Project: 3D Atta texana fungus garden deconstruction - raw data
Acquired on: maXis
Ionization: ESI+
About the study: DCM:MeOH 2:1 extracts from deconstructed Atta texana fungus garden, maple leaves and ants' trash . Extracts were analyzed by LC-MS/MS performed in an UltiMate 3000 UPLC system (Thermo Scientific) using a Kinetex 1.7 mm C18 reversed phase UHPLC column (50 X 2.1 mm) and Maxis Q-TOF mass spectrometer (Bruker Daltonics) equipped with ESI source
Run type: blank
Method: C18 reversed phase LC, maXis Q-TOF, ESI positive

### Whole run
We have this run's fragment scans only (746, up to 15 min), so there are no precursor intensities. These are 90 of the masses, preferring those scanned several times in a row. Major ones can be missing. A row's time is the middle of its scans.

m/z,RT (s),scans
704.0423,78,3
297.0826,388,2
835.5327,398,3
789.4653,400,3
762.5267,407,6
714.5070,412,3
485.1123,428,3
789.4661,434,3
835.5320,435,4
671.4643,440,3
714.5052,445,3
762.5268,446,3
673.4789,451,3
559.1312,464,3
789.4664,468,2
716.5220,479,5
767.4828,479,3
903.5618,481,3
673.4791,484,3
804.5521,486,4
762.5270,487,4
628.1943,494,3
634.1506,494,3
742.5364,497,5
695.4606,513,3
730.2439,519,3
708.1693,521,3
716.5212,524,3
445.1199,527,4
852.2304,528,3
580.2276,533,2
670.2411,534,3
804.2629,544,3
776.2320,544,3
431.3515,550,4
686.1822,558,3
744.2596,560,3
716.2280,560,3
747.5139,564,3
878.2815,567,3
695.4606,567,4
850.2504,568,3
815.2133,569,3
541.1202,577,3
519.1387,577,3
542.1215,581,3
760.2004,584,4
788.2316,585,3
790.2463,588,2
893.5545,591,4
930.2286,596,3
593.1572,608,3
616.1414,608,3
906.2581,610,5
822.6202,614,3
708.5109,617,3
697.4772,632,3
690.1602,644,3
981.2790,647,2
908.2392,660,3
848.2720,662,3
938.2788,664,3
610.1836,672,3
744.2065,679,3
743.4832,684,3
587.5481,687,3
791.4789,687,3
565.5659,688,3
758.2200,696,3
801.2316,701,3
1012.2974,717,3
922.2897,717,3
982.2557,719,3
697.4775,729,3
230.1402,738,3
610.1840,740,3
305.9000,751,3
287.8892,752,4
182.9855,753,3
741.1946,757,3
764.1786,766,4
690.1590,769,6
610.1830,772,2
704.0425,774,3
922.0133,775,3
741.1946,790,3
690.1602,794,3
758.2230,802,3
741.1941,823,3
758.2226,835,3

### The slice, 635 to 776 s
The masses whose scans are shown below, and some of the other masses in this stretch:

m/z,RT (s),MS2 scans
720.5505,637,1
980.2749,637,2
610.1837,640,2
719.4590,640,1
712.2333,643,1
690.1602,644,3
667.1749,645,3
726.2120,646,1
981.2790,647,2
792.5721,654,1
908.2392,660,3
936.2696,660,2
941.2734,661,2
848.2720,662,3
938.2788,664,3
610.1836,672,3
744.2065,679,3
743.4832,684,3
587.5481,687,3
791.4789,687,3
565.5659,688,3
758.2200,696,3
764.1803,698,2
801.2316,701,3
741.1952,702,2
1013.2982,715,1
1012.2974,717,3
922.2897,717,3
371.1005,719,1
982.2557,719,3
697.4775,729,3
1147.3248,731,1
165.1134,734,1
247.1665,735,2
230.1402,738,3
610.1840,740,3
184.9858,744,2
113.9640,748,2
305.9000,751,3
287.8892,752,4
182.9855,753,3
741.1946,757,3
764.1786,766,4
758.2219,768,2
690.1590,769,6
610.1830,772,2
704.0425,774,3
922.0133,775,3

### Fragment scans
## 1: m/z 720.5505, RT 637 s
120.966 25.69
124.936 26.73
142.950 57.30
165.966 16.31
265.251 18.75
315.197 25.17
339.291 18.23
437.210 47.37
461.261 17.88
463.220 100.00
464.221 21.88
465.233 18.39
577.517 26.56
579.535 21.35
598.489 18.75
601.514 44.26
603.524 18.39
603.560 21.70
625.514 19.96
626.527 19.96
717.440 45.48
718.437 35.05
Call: Peaks explained: 626.527 C37H73NO4P+, 625.514 C34H74O7P+, 579.535 C37H71O4+, 577.517 C37H69O4+, 339.291 C21H39O3+. Tentative composition C39H79NO8P+.

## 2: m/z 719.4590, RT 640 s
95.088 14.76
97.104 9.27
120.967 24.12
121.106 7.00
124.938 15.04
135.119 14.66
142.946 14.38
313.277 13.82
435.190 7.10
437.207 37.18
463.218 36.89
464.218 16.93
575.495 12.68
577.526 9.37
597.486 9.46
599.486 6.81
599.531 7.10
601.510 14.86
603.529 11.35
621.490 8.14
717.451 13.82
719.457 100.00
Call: Assigned ions: 463.218 C20H36N2O8P+, 437.207 C18H34N2O8P+. Tentative composition C36H68N2O10P+.

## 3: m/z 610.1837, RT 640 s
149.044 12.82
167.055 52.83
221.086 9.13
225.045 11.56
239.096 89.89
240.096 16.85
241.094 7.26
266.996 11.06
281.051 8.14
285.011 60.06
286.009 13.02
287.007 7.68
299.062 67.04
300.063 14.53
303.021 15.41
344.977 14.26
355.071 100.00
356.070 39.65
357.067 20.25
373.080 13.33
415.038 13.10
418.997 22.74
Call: Likely siloxane background ion.

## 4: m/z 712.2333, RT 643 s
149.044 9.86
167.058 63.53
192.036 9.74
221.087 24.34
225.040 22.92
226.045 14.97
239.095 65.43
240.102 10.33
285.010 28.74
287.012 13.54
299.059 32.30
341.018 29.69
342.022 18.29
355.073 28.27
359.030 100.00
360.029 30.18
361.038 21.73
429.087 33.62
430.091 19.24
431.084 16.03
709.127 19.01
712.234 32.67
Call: Likely siloxane background ion. A better scan would help confirm this.

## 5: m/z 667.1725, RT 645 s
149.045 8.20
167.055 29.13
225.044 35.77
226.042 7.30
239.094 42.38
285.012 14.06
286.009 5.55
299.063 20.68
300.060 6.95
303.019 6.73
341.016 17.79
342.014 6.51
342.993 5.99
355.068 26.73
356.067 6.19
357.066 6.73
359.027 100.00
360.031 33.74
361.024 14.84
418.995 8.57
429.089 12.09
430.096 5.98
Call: Likely siloxane background ion.

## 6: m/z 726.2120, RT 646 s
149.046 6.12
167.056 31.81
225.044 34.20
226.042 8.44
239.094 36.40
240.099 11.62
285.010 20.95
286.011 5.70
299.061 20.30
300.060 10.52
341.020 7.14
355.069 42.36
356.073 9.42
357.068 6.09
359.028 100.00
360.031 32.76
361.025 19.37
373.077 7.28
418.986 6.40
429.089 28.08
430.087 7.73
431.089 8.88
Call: Likely siloxane background ion.

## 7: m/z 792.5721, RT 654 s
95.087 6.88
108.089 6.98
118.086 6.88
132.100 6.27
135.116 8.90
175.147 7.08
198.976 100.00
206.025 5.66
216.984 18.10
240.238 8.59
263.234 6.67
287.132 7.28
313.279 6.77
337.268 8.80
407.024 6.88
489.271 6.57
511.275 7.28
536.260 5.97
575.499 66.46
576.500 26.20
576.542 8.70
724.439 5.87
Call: Fragments: 175.147 C13H19+, 135.116 C10H15+. Tentative composition C42H83NO10P+. Class: Glycerophospholipids.

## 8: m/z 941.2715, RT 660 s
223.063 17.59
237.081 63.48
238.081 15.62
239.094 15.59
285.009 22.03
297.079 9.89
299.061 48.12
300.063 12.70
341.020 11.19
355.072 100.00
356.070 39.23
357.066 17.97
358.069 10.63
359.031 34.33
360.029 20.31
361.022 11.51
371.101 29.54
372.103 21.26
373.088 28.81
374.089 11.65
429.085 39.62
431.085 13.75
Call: Likely siloxane background ion.

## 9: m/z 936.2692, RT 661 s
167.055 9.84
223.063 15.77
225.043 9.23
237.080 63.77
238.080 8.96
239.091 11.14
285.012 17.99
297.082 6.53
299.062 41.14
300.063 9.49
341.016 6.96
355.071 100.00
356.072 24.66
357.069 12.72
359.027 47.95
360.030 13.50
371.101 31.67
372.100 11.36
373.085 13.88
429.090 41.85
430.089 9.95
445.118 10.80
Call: Likely siloxane background ion.

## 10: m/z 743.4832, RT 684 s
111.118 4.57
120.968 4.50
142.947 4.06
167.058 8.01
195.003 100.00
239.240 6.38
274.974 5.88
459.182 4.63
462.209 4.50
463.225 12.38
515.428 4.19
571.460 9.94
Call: Fragment formulas: 515.428 C30H59O6+, 195.003 C3H9NaO6P+, 120.968 C2H2O4P+. Tentative composition C38H73NaO10P+.

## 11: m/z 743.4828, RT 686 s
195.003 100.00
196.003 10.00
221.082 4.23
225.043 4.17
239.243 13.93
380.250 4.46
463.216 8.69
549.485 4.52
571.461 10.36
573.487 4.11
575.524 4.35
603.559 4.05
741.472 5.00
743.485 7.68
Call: Fragment formulas: 575.524 C34H71O6+, 221.082 C12H13O4+, 195.003 C3H9NaO6P+. Tentative composition C38H73NaO10P+.

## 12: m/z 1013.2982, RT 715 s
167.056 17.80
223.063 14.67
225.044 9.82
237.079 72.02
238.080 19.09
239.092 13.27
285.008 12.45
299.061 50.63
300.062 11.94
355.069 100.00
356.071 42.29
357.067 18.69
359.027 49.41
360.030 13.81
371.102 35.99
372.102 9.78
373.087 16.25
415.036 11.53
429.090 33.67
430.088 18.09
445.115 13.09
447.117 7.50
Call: Likely siloxane background ion.

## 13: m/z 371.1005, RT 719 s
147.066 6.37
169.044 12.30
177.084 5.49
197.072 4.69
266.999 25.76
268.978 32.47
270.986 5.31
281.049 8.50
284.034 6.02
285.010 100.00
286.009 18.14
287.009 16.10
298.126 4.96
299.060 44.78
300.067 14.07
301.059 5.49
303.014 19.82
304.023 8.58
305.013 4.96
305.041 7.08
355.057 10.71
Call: Likely siloxane background ion.

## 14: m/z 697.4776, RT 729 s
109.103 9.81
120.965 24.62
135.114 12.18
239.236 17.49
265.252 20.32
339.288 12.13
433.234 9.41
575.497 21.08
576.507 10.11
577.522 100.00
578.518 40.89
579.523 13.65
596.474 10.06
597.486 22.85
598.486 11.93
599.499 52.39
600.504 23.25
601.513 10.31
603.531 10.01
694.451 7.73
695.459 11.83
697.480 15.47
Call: Losses from the precursor: H3PO4 to 599.499. Fragments: 599.499 C37H68NaO4+, 265.252 C18H33O+, 239.236 C16H31O+. Composition C37H71NaO8P+; not identified further.

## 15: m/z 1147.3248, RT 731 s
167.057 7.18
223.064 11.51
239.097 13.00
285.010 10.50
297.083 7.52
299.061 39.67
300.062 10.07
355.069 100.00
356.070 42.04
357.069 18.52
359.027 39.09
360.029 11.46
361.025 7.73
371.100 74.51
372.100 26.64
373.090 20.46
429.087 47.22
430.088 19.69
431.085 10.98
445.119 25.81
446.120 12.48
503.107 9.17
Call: Likely siloxane background ion.

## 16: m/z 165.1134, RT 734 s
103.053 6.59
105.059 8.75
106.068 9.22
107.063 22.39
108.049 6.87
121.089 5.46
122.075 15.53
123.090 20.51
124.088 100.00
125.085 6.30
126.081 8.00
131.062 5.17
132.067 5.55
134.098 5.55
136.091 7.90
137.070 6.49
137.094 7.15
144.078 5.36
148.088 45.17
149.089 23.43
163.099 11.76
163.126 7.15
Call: Losses from the precursor: NH3 to 148.088. Composition C8H13N4+; not identified further. A better scan would help confirm this.

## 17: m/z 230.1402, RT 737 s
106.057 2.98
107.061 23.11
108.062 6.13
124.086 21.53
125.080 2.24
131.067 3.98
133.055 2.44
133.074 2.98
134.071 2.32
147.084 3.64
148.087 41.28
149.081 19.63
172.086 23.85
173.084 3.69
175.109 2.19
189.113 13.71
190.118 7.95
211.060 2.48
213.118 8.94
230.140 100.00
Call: Composition C12H16N5+; not identified further.

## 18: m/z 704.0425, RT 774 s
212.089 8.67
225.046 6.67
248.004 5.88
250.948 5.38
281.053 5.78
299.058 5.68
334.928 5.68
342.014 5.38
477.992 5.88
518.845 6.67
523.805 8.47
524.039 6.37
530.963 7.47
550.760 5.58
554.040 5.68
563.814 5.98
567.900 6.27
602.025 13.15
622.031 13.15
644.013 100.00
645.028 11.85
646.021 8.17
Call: Formula C19H21ClF3N3O20 ([M+H]+), rings plus double bonds: 9. No structure assigned.

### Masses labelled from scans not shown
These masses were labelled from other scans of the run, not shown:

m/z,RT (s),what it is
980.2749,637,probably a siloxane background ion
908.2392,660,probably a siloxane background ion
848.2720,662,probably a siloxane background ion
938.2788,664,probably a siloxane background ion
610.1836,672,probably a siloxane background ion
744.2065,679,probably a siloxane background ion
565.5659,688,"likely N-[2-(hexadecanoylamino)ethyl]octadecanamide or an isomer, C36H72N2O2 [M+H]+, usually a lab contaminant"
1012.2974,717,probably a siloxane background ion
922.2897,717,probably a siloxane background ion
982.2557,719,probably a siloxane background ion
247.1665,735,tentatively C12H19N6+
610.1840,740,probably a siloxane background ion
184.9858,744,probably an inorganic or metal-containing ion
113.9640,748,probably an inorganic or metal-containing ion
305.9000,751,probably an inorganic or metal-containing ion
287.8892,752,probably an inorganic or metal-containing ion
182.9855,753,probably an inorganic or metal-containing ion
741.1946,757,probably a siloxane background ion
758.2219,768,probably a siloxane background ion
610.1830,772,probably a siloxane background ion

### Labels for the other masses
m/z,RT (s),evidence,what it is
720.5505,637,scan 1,tentatively C39H79NO8P+
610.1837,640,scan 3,probably a siloxane background ion
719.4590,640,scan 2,tentatively C36H68N2O10P+
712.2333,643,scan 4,probably a siloxane background ion
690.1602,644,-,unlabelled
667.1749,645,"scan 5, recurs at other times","probably a siloxane background ion (perhaps background, or a peak's tail)"
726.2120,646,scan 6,probably a siloxane background ion
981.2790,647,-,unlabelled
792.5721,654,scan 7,tentatively C42H83NO10P+
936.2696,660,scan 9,probably a siloxane background ion
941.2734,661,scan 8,probably a siloxane background ion
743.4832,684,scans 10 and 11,tentatively C38H73NaO10P+
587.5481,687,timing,"probably [M+Na]+ of the molecule that gives 565.5659 (likely N-[2-(hexadecanoylamino)ethyl]octadecanamide or an isomer), usually a lab contaminant"
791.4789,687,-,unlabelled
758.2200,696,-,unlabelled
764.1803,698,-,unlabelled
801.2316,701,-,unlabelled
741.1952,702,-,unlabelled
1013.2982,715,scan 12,probably a siloxane background ion
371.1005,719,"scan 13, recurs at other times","probably a siloxane background ion (perhaps background, or a peak's tail)"
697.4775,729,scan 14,probably C37H71NaO8P+
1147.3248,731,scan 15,probably a siloxane background ion
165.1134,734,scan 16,probably C8H13N4+
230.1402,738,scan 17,C12H16N5+
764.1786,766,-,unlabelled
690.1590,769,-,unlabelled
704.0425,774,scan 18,probably C19H21ClF3N3O20 [M+H]+
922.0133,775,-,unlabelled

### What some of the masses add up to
- At 688 s, 2 masses probably come from one molecule, likely N-[2-(hexadecanoylamino)ethyl]octadecanamide or an isomer (C36H72N2O2), usually a lab contaminant: 565.5659 [M+H]+ and 587.5481 [M+Na]+.